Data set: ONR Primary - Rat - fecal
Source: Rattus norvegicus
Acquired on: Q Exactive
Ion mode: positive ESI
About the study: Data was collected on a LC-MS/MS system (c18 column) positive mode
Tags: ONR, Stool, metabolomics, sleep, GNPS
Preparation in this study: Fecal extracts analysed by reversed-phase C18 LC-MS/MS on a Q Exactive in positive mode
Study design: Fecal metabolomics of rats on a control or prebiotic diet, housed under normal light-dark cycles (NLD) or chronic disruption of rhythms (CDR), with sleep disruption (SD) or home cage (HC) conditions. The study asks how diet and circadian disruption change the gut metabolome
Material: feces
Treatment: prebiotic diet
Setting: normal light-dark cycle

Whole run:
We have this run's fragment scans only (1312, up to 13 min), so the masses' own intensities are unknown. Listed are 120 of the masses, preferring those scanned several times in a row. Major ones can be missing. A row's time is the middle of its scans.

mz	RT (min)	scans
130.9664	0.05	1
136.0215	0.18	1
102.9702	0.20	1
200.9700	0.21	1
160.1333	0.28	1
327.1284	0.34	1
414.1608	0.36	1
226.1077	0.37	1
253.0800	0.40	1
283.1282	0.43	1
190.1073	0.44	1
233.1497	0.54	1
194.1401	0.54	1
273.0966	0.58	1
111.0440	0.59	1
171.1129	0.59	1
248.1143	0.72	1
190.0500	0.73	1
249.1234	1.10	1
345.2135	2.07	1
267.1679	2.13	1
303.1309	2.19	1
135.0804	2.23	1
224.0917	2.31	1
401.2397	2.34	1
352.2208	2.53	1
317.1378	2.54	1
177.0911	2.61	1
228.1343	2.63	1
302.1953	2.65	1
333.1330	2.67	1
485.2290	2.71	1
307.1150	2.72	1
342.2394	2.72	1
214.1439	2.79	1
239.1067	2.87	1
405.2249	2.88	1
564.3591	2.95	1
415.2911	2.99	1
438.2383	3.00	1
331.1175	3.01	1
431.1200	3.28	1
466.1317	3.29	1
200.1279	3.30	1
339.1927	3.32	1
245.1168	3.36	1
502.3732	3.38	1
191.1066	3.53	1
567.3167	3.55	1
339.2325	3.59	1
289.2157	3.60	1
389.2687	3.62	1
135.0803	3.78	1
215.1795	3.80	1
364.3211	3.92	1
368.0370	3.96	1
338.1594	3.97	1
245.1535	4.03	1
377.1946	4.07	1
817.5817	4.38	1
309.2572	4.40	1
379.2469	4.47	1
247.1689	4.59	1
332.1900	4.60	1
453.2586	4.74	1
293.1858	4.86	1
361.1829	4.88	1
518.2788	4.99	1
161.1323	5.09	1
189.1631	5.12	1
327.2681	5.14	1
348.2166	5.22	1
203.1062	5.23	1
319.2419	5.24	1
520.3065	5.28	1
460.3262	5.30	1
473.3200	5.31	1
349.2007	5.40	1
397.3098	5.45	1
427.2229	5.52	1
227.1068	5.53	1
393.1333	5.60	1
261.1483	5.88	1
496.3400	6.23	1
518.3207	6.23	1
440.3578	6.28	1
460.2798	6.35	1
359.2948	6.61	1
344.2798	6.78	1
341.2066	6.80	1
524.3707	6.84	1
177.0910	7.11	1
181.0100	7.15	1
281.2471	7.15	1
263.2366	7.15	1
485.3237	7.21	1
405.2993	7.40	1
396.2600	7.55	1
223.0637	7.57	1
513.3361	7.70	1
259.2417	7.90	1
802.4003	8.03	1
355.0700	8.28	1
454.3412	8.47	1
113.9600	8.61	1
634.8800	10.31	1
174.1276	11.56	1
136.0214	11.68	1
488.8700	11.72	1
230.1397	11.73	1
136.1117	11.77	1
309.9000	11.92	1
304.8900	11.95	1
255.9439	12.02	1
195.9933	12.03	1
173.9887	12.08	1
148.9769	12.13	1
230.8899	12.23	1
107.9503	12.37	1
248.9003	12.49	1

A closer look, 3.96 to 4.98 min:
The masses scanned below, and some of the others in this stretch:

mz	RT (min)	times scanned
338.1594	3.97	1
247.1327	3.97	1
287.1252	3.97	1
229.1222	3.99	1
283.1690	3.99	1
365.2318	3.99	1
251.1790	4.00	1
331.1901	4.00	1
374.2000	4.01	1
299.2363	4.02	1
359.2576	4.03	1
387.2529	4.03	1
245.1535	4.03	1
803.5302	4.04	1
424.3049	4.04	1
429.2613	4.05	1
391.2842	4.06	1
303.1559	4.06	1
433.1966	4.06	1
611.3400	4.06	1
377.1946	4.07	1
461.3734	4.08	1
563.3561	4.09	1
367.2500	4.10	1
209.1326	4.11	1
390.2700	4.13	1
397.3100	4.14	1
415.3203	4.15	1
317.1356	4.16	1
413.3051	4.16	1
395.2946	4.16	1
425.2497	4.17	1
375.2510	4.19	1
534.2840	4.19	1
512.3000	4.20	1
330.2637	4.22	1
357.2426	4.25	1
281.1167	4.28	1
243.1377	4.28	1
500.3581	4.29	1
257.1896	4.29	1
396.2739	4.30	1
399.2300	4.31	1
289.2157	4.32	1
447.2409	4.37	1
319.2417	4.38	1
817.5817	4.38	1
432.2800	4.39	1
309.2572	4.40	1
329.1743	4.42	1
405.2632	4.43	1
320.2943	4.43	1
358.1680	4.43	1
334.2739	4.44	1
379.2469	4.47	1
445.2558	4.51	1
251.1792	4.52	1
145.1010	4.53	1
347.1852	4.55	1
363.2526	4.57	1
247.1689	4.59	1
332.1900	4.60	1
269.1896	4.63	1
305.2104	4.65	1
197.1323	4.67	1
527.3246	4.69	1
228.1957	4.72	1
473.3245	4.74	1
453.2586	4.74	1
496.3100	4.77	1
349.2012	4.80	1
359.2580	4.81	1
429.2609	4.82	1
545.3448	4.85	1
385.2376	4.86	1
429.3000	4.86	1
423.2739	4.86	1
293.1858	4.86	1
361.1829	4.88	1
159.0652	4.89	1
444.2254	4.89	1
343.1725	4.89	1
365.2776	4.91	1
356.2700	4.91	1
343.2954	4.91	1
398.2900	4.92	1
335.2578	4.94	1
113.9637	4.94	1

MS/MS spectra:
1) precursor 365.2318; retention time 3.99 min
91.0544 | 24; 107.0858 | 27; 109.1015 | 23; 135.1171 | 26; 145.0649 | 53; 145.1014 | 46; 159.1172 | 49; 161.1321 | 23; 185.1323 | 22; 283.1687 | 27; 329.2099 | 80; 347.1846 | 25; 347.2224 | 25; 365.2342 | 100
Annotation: Ion formula C21H33O5+; adduct and structure open. Confidence 1.00.
Peaks: 365.2342 = C21H33O5+ (precursor); 347.2224 = C21H31O4+ loss of H2O; 283.1687 = C19H23O2+; 185.1323 = C14H17+ loss of C7H16O5; 161.1321 = C12H17+; 159.1172 = C12H15+; 145.1014 = C11H13+; 145.0649 = C10H9O+; 135.1171 = C10H15+; 109.1015 = C8H13+; 107.0858 = C8H11+; 91.0544 = C7H7+

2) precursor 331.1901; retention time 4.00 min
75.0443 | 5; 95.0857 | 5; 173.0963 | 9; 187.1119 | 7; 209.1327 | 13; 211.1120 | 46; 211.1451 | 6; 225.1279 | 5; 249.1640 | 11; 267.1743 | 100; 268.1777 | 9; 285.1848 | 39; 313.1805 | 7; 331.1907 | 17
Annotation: Tentatively 15-Hydroxy-7-oxodehydroabietic acid, CC(C)(O)c1ccc2c(c1)C(=O)CC1C(C)(C(=O)O)CCCC21C or a related isomer (C20H26O4, [M+H]+). Confidence 0.68.
Candidates for C20H26O4 [M+H]+, with the chance of each: 15-Hydroxy-7-oxodehydroabietic acid, CC(C)(O)c1ccc2c(c1)C(=O)CC1C(C)(C(=O)O)CCCC21C: 0.25; C=C(CO)c1ccc2c(c1)C(O)CC1C(C)(C(=O)O)CCCC21C: 0.12; something else: 0.63
Peaks: 331.1907 = C20H27O4+ (precursor); 313.1805 = C20H25O3+ loss of H2O; 285.1848 = C19H25O2+ loss of CH2O2; 267.1743 = C19H23O+ loss of CH2O2 + H2O; 249.1640 = C19H21+; 225.1279 = C16H17O+ loss of C4H10O3; 211.1120 = C15H15O+ loss of C5H12O3; 209.1327 = C16H17+ loss of C4H10O4; 187.1119 = C13H15O+ loss of C7H12O3; 173.0963 = C12H13O+ loss of C8H14O3; 95.0857 = C7H11+; 75.0443 = C3H7O2+

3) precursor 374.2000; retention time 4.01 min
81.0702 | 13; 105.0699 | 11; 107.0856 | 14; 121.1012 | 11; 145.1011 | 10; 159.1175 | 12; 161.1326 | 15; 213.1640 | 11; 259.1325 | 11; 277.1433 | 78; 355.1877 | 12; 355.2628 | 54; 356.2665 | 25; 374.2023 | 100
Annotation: Likely formula C20H30O5 ([M+Na]+, ion C20H30NaO5+). The selected precursor is its M+1 isotope peak. Confidence 0.90.

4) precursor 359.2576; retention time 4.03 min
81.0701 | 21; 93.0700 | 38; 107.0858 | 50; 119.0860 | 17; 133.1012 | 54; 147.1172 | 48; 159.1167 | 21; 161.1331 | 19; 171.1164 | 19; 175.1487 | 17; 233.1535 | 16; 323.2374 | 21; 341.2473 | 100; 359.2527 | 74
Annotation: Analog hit: Deoxycholic acid | CC(CCC(=O)O)C1CCC2C3CCC4CC(O)CCC4(C)C3CC(O)C12C | [M+H-H2O]+ | delta -16.0313 | -CH4. That gives C23H35O3+. The link is tentative.
Peaks: 341.2473 = C23H33O2+ loss of H2O; 323.2374 = C23H31O+ loss of 2 H2O; 175.1487 = C13H19+ loss of C10H16O3; 171.1164 = C13H15+ loss of C10H20O3; 161.1331 = C12H17+ loss of C11H18O3; 159.1167 = C12H15+; 147.1172 = C11H15+; 133.1012 = C10H13+; 119.0860 = C9H11+; 107.0858 = C8H11+; 93.0700 = C7H9+; 81.0701 = C6H9+

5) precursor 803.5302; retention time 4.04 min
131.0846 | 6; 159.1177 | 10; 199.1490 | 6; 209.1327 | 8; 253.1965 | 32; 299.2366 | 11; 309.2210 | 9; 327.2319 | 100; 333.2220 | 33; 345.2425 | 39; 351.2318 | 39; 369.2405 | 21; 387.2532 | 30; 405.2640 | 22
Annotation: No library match. No confident formula. Fragments with one fitting formula: 159.1177 C12H15+.

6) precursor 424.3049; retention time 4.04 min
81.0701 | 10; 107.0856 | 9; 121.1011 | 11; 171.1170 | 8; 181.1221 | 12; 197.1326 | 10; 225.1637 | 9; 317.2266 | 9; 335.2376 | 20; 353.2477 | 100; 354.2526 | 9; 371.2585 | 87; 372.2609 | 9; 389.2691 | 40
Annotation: Likely CC(CCC(=O)O)C1CCC2C3C(=O)C(O)C4CC(O)CCC4(C)C3CCC12C or a close isomer (C24H38O5, [M+NH4]+). Confidence 0.73. Class: Steroids and steroid derivatives.
Peaks: 389.2691 = C24H37O4+ loss of H2O + NH3; 371.2585 = C24H35O3+ loss of 2 H2O + NH3; 353.2477 = C24H33O2+; 335.2376 = C24H31O+; 225.1637 = C17H21+; 197.1326 = C15H17+; 181.1221 = C11H17O2+; 171.1170 = C13H15+; 121.1011 = C9H13+; 107.0856 = C8H11+; 81.0701 = C6H9+

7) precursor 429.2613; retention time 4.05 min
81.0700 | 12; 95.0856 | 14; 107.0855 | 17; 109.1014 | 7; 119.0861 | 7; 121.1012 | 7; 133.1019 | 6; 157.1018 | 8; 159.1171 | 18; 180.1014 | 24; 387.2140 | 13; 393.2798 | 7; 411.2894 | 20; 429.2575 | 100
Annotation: Appears at about the same time as scan 6, and together they fit one molecule, C24H38O5, as [M+NH4]+ there and [M+Na]+ here. Without that clue: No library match. No confident formula. Losses from the precursor: C3H6 to 387.2140. Fragments with one fitting formula: 159.1171 C12H15+, 157.1018 C12H13+, 133.1019 C10H13+, 121.1012 C9H13+, 119.0861 C9H11+, 109.1014 C8H13+, 107.0855 C8H11+, 95.0856 C7H11+, 81.0700 C6H9+.

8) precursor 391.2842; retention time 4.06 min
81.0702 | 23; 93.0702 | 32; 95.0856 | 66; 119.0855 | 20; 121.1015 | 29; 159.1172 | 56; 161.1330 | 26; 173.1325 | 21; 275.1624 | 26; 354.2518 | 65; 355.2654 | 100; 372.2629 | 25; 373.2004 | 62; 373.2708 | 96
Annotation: Ion formula C24H39O4+; adduct and structure open.

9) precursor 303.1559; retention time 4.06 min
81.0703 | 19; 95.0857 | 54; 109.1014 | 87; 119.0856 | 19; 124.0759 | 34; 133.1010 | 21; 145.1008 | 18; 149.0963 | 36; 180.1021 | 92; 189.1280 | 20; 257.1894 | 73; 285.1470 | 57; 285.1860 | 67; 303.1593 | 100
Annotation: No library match. No confident formula. Losses from the precursor: H2O to 285.1470. Fragments with one fitting formula: 149.0963 C10H13O+, 145.1008 C11H13+, 133.1010 C10H13+, 124.0759 C7H10NO+, 119.0856 C9H11+, 109.1014 C8H13+, 95.0857 C7H11+, 81.0703 C6H9+.

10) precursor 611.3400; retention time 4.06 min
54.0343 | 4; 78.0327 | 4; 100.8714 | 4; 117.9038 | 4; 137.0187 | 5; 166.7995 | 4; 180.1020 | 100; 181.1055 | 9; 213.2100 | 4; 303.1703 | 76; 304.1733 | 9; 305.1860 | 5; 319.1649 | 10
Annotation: Ion formula probably C33H47N4O7+. Confidence 0.88.
Peaks: 319.1649 = C17H23N2O4+; 305.1860 = C17H25N2O3+; 303.1703 = C17H23N2O3+; 180.1020 = C10H14NO2+; 137.0187 = C2H5N2O5+

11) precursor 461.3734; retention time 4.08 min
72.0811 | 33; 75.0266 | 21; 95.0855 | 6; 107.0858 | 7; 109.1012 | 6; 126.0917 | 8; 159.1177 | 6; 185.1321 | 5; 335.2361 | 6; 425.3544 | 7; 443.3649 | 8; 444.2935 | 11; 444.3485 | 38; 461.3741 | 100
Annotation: Ion formula C28H49N2O3+; adduct and structure open. Confidence 0.99.
Candidates, with the chance of each: Putrescine-CA, CC(CCC(=O)NCCCCN)C1CCC2C3C(O)CC4CC(O)CCC4(C)C3CC(O)C12C as [M+H-H2O]+: 0.16; CC(CCC(=O)NCCCCN)C1CCC2C3CCC4CC(O)CCC4(C)C3CC(=O)C12C as [M+H]+ (in silico): 0.05; CC(CCC(=O)NCCCCN)C1CCC2C3C(=O)CC4CC(O)CCC4(C)C3CCC12C as [M+H]+ (in silico): 0.04; something else: 0.75
Peaks: 461.3741 = C28H49N2O3+ (precursor); 444.3485 = C28H46NO3+ loss of NH3; 443.3649 = C28H47N2O2+ loss of H2O; 425.3544 = C28H45N2O+ loss of 2 H2O; 185.1321 = C14H17+; 159.1177 = C12H15+; 126.0917 = C7H12NO+; 109.1012 = C8H13+; 107.0858 = C8H11+; 95.0855 = C7H11+; 72.0811 = C4H10N+

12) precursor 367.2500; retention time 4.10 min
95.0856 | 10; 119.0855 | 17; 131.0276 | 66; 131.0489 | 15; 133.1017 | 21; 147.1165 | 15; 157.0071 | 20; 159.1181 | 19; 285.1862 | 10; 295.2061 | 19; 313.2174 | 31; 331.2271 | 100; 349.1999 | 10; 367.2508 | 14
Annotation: Likely formula C21H34O5 ([M+H]+, ion C21H35O5+). Confidence 0.89. Class: Steroids and steroid derivatives.
Candidates for C21H34O5 [M+H]+, with the chance of each: Cortolone, CC12CCC(O)CC1CCC1C2C(=O)CC2(C)C1CCC2(O)C(O)CO: 0.23; CC12CC(=O)C3C(CCC4C(O)C(O)CCC43C)C1CCC2C(O)CO (in silico): 0.03; something else: 0.74
Peaks: 367.2508 = C21H35O5+ (precursor); 331.2271 = C21H31O3+ loss of 2 H2O; 313.2174 = C21H29O2+ loss of 3 H2O; 295.2061 = C21H27O+; 285.1862 = C19H25O2+; 147.1165 = C11H15+; 133.1017 = C10H13+; 131.0489 = C9H7O+; 119.0855 = C9H11+; 95.0856 = C7H11+

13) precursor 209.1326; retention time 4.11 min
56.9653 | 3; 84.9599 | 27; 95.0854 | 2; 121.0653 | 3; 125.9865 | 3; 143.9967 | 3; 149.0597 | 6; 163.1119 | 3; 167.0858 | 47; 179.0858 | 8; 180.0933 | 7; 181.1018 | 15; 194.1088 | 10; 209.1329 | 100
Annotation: Ion formula probably C16H17+. Confidence 0.70.
Peaks: 209.1329 = C16H17+ (precursor); 194.1088 = C15H14+•; 181.1018 = C14H13+ loss of C2H4; 180.0933 = C14H12+•; 179.0858 = C14H11+ loss of C2H6; 167.0858 = C13H11+ loss of C3H6; 95.0854 = C7H11+ loss of C9H6

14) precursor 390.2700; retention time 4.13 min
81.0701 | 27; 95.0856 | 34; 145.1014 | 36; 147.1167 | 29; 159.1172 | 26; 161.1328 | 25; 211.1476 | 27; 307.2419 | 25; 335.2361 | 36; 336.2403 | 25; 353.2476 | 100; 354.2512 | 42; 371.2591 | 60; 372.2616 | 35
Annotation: Ion formula C24H37O4+; adduct and structure open. The selected precursor is its M+1 isotope peak. Confidence 0.90.

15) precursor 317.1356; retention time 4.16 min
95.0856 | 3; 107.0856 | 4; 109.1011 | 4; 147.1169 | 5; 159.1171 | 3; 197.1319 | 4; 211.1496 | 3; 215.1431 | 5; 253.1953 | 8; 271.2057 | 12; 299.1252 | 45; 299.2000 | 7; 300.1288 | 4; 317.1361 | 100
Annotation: Likely formula C16H22O5 ([M+Na]+, ion C16H22NaO5+). Confidence 0.76.
Peaks: 317.1361 = C16H22NaO5+ (precursor); 299.1252 = C16H20NaO4+ loss of H2O; 215.1431 = C15H19O+ loss of CH3NaO4; 197.1319 = C15H17+; 159.1171 = C12H15+ loss of C4H7NaO5; 147.1169 = C11H15+ loss of C5H7NaO5; 109.1011 = C8H13+; 107.0856 = C8H11+; 95.0856 = C7H11+

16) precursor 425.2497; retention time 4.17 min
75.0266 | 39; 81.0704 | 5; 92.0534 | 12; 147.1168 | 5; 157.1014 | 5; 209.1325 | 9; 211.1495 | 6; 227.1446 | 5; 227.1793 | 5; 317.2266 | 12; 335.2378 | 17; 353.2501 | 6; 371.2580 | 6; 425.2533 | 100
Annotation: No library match. No confident formula. Fragments with one fitting formula: 157.1014 C12H13+, 147.1168 C11H15+, 81.0704 C6H9+.

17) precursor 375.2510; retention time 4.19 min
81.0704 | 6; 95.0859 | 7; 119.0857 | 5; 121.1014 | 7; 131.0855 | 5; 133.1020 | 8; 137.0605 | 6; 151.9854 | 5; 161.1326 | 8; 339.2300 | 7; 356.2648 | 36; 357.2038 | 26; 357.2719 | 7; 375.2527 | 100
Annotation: Ion formula probably C21H36NaO4+. A better scan would help confirm this.

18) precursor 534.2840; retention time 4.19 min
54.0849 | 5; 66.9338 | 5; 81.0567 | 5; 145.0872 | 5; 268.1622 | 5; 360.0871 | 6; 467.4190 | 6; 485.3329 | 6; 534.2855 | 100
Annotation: Ion formula probably C27H45NNaO6S+. Another ion of the same compound would help confirm this.

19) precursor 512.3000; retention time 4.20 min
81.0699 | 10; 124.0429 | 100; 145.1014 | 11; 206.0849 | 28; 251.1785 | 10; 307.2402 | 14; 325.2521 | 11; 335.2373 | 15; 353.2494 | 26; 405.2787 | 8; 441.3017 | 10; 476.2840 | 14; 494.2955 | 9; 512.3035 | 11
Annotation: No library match. No confident formula. Fragments with one fitting formula: 145.1014 C11H13+, 81.0699 C6H9+.

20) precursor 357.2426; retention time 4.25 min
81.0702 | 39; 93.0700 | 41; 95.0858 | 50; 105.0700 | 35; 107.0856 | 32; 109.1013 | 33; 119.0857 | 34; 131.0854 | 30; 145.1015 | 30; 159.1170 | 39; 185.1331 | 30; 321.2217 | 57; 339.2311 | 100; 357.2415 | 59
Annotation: Ion formula C23H33O3+; adduct and structure open. Confidence 0.99.
Candidates, with the chance of each: Digitoxigenin, CC12CCC(O)CC1CCC1C2CCC2(C)C(C3=CC(=O)OC3)CCC12O as [M+H-H2O]+: 0.08; CC12CCC(O)CC1=CCC1C2CCC2(C)C1C1CC1C21CCC(=O)O1 as [M+H]+: 0.06; 20,22-dihydrodigoxigenin, CC12CCC(O)CC1CCC1C2CC(O)C2(C)C(C3COC(=O)C3)CCC12O as [M+H-2H2O]+: 0.04; something else: 0.82
Peaks: 357.2415 = C23H33O3+ (precursor); 339.2311 = C23H31O2+ loss of H2O; 321.2217 = C23H29O+ loss of 2 H2O; 185.1331 = C14H17+ loss of C9H16O3; 159.1170 = C12H15+ loss of C11H18O3; 145.1015 = C11H13+; 131.0854 = C10H11+; 119.0857 = C9H11+; 109.1013 = C8H13+; 107.0856 = C8H11+; 105.0700 = C8H9+; 95.0858 = C7H11+; 93.0700 = C7H9+; 81.0702 = C6H9+

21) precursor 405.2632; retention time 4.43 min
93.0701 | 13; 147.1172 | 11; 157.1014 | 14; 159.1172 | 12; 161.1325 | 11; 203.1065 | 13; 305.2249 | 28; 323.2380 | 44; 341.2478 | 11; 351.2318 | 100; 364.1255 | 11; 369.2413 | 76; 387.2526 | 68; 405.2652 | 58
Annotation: Formula C24H36O5, ion [M+H]+. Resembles 3a-7,12-diketo-cholanic-acid (C(CC(C)C1CCC2C3C(=O)CC4CC(O)CCC4(C)C3CC(=O)C12C)C(=O)O) but not peak for peak; possibly an isomer.
Peaks: 405.2652 = C24H37O5+ (precursor); 387.2526 = C24H35O4+ loss of H2O; 351.2318 = C24H31O2+ loss of 3 H2O; 341.2478 = C23H33O2+ loss of CH2O2 + H2O; 323.2380 = C23H31O+; 161.1325 = C12H17+; 159.1172 = C12H15+; 157.1014 = C12H13+; 147.1172 = C11H15+; 93.0701 = C7H9+

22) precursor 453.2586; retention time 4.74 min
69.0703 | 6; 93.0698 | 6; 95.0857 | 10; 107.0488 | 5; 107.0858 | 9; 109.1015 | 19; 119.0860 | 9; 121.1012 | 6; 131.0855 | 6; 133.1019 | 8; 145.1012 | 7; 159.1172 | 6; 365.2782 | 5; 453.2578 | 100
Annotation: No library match. Ranked ion formulas (unconfirmed): C23H37N2O7+ 0.31. Fragments with one fitting formula: 159.1172 C12H15+, 145.1012 C11H13+, 133.1019 C10H13+, 131.0855 C10H11+, 121.1012 C9H13+, 119.0860 C9H11+, 109.1015 C8H13+, 107.0858 C8H11+, 95.0857 C7H11+, 93.0698 C7H9+, 69.0703 C5H9+.

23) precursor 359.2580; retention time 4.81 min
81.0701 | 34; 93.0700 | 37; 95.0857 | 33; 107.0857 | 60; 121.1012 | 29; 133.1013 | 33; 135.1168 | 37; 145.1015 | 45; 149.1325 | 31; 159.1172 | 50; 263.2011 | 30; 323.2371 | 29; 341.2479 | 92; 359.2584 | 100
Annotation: Level 3: related to the [M+H-H2O]+ ion of Deoxycholic acid, CC(CCC(=O)O)C1CCC2C3CCC4CC(O)CCC4(C)C3CC(O)C12C, with -CH4 (-16.0313 Da). Ion formula C23H35O3+. The link is tentative.
Peaks: 359.2584 = C23H35O3+ (precursor); 341.2479 = C23H33O2+ loss of H2O; 323.2371 = C23H31O+ loss of 2 H2O; 159.1172 = C12H15+; 149.1325 = C11H17+; 145.1015 = C11H13+; 135.1168 = C10H15+; 133.1013 = C10H13+; 121.1012 = C9H13+; 107.0857 = C8H11+; 95.0857 = C7H11+; 93.0700 = C7H9+; 81.0701 = C6H9+

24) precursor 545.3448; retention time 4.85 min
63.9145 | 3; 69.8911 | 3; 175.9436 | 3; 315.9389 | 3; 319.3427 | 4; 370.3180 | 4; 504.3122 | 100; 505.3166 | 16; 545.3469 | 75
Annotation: Ion formula probably C30H50NaO7+. A better scan would help confirm this. Some main peaks are unassigned, so the spectrum may be mixed.

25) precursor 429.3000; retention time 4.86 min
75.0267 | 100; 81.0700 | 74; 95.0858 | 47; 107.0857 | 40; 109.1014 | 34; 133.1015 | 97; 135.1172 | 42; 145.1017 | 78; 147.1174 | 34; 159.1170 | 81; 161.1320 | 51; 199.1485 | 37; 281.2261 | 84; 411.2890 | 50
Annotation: Ion formula C27H41O4+; adduct and structure open. Confidence 0.95.
Peaks: 411.2890 = C27H39O3+ loss of H2O; 281.2261 = C21H29+ loss of C6H12O4; 199.1485 = C15H19+; 161.1320 = C12H17+; 159.1170 = C12H15+; 147.1174 = C11H15+; 145.1017 = C11H13+; 135.1172 = C10H15+; 133.1015 = C10H13+; 109.1014 = C8H13+; 107.0857 = C8H11+; 95.0858 = C7H11+; 81.0700 = C6H9+

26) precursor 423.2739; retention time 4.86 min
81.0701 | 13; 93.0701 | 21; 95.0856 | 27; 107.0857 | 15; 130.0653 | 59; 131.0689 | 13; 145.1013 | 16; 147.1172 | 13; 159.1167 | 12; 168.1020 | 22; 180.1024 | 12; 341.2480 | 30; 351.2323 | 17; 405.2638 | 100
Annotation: Likely formula C24H38O6 ([M+H]+, ion C24H39O6+). A better scan would help confirm this. Confidence 0.89.
Peaks: 405.2638 = C24H37O5+ loss of H2O; 351.2323 = C24H31O2+; 341.2480 = C23H33O2+; 159.1167 = C12H15+; 147.1172 = C11H15+; 145.1013 = C11H13+; 107.0857 = C8H11+; 95.0856 = C7H11+; 93.0701 = C7H9+; 81.0701 = C6H9+

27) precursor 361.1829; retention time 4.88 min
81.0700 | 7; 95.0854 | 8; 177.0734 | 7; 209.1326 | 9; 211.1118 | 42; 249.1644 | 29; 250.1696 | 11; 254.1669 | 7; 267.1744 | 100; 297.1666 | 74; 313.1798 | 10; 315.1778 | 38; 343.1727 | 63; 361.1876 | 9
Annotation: Formula only (level 4): ion C21H29O3S+; adduct uncertain.
Peaks: 361.1876 = C21H29O3S+ (precursor); 343.1727 = C21H27O2S+ loss of H2O; 315.1778 = C20H27OS+ loss of CH2O2; 313.1798 = C20H25O3+ loss of CH4S; 297.1666 = C20H25S+ loss of CH2O2 + H2O; 267.1744 = C19H23O+ loss of C2H6O2S; 249.1644 = C19H21+; 211.1118 = C15H15O+ loss of C6H14O2S; 209.1326 = C16H17+ loss of C5H12O3S; 177.0734 = C11H13S+ loss of C10H16O3; 95.0854 = C7H11+; 81.0700 = C6H9+

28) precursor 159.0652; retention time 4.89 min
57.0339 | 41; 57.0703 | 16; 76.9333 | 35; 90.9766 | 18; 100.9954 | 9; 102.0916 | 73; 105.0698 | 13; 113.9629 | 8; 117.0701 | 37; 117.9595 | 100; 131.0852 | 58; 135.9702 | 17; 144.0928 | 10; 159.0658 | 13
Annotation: Ion formula probably C7H11O4+. This spectrum alone may not be enough to confirm it.

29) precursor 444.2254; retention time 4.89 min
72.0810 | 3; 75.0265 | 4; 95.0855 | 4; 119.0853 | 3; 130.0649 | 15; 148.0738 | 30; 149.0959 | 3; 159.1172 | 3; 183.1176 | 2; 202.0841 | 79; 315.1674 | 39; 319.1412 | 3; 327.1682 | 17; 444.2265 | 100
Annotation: Ion formula probably C25H31N3NaO3+. Confidence 0.89.
Peaks: 444.2265 = C25H31N3NaO3+ (precursor); 327.1682 = C17H24N2NaO3+ loss of C8H7N; 319.1412 = C18H20N2NaO2+ loss of C7H11NO; 315.1674 = C16H24N2NaO3+ loss of C9H7N; 202.0841 = C10H13NNaO2+; 149.0959 = C10H13O+; 148.0738 = C7H11NNaO+; 130.0649 = C9H8N+; 95.0855 = C7H11+

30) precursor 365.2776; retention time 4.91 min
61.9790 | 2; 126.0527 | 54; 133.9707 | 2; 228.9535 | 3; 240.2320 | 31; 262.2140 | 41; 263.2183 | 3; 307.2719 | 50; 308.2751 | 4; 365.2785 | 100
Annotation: [M+Na]+ of C19H38N2O3: Lauramidopropyl betaine, CCCCCCCCCCCC(=O)NCCC[N+](C)(C)CC(=O)[O-], or an isomer much like it. Confidence 0.94.
Peaks: 365.2785 = C19H38N2NaO3+ (precursor); 307.2719 = C17H36N2NaO+ loss of C2H2O2; 262.2140 = C15H29NNaO+ loss of C4H9NO2; 240.2320 = C15H30NO+ loss of C4H8NNaO2; 126.0527 = C4H9NNaO2+

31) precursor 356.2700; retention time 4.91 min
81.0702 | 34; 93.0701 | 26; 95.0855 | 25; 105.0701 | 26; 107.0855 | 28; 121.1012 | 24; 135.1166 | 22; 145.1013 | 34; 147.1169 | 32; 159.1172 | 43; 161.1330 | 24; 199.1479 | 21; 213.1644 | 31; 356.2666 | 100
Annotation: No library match. Ranked ion formulas (unconfirmed): C22H34N3O+ 0.42. Fragments with one fitting formula: 161.1330 C12H17+, 159.1172 C12H15+, 147.1169 C11H15+, 145.1013 C11H13+, 135.1166 C10H15+, 121.1012 C9H13+, 107.0855 C8H11+, 105.0701 C8H9+, 95.0855 C7H11+, 93.0701 C7H9+, 81.0702 C6H9+.

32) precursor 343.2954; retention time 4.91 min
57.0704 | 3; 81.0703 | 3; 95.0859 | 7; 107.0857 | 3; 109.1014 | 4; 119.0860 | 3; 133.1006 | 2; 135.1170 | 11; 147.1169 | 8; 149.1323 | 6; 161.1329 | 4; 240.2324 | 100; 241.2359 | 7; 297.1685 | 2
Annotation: Appears at about the same time as scan 30, and together they fit one molecule, C19H38N2O3, as [M+Na]+ there and [M+H]+ here. That would make the ion C19H39N2O3+.
Peaks: 240.2324 = C15H30NO+ loss of C4H9NO2; 149.1323 = C11H17+; 147.1169 = C11H15+; 135.1170 = C10H15+; 95.0859 = C7H11+

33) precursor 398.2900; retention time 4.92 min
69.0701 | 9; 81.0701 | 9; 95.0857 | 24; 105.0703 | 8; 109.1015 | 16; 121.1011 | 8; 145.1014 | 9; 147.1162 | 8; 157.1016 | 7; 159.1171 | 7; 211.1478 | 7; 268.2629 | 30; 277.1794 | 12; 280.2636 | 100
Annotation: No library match. Ranked ion formulas (unconfirmed): C22H40NO5+ 0.78. Assuming C22H40NO5+: fragment formulas: 280.2636 C18H34NO+, 268.2629 C17H34NO+, 211.1478 C16H19+, 159.1171 C12H15+, 157.1016 C12H13+, 147.1162 C11H15+, 145.1014 C11H13+, 121.1011 C9H13+, 109.1015 C8H13+, 105.0703 C8H9+, 95.0857 C7H11+, 81.0701 C6H9+, 69.0701 C5H9+.

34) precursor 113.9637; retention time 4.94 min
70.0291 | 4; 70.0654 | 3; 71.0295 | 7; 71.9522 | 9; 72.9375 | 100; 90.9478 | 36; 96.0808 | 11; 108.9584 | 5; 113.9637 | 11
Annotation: Reads as iron adduct ion (FeC2H4NO+). Confidence 0.97.

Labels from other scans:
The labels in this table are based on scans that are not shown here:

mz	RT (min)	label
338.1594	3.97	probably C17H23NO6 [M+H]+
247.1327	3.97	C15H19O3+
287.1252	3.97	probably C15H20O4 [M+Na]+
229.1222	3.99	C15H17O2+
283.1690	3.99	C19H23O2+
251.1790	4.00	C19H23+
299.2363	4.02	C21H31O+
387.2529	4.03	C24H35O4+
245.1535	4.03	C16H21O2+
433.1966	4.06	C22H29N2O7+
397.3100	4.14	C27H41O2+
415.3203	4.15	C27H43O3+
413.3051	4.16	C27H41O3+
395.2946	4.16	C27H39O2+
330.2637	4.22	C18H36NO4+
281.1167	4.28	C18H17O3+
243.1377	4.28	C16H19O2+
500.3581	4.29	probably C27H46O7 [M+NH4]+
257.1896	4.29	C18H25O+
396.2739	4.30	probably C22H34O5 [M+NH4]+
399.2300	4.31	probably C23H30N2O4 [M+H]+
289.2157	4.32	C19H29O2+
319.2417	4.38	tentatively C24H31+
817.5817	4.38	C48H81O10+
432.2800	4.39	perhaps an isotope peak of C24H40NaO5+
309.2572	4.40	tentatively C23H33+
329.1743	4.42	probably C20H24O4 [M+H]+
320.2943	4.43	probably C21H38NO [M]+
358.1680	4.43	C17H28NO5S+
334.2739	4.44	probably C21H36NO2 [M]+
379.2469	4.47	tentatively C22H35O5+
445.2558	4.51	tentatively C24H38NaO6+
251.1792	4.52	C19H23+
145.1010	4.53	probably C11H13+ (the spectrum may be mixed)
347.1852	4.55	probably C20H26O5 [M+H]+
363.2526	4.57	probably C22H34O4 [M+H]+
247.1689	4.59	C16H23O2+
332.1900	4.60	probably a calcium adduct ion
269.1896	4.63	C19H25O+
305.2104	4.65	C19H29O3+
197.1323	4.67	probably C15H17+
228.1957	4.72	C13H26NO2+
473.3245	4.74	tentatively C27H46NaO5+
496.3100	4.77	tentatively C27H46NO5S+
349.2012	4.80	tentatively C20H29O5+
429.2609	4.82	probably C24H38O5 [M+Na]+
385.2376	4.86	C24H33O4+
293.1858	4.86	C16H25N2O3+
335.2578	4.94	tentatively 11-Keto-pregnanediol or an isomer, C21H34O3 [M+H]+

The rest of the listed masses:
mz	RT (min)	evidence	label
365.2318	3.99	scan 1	C21H33O5+
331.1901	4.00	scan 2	tentatively 15-Hydroxy-7-oxodehydroabietic acid or an isomer, C20H26O4 [M+H]+
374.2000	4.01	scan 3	perhaps an isotope peak of C20H30NaO5+
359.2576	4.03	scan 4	C23H35O3+
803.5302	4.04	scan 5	no label
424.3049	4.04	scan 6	likely CC(CCC(=O)O)C1CCC2C3C(=O)C(O)C4CC(O)CCC4(C)C3CCC12C or an isomer, C24H38O5 [M+NH4]+
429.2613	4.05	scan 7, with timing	probably [M+Na]+ of the molecule that gives 424.3049 (C24H38O5)
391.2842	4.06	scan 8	probably C24H39O4+
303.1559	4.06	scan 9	no label
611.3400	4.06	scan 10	tentatively C33H47N4O7+
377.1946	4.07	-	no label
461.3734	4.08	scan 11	C28H49N2O3+
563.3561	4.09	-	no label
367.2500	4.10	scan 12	probably C21H34O5 [M+H]+
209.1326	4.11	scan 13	tentatively C16H17+
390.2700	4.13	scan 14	perhaps an isotope peak of C24H37O4+
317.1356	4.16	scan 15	probably C16H22O5 [M+Na]+
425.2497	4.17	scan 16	no label
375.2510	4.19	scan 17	tentatively C21H36NaO4+
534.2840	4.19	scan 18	tentatively C27H45NNaO6S+
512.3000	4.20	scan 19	no label
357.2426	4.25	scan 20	C23H33O3+
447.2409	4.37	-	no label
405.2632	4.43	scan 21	tentatively 3a-7,12-diketo-cholanic-acid or an isomer, C24H36O5 [M+H]+
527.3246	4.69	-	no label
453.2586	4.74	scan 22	no label
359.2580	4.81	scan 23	C23H35O3+
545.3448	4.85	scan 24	tentatively C30H50NaO7+ (the spectrum may be mixed)
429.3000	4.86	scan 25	C27H41O4+
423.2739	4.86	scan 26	probably C24H38O6 [M+H]+
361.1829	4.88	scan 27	C21H29O3S+
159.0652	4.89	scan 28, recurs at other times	tentatively C7H11O4+ (perhaps background, or a peak's tail)
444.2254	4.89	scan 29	tentatively C25H31N3NaO3+
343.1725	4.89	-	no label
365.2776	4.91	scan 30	Lauramidopropyl betaine or an isomer, C19H38N2O3 [M+Na]+, usually a lab contaminant
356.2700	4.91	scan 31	no label
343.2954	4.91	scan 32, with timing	probably [M+H]+ of the molecule that gives 365.2776 (Lauramidopropyl betaine or an isomer), usually a lab contaminant
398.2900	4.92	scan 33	no label
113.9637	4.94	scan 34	probably an iron adduct ion

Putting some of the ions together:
- At 4.04 min, 2 masses probably come from one molecule, likely CC(CCC(=O)O)C1CCC2C3C(=O)C(O)C4CC(O)CCC4(C)C3CCC12C or an isomer (C24H38O5): 424.3049 [M+NH4]+ and 429.2613 [M+Na]+.
- At 4.91 min, 2 masses probably come from one molecule, Lauramidopropyl betaine or an isomer (C19H38N2O3), usually a lab contaminant: 365.2776 [M+Na]+ and 343.2954 [M+H]+.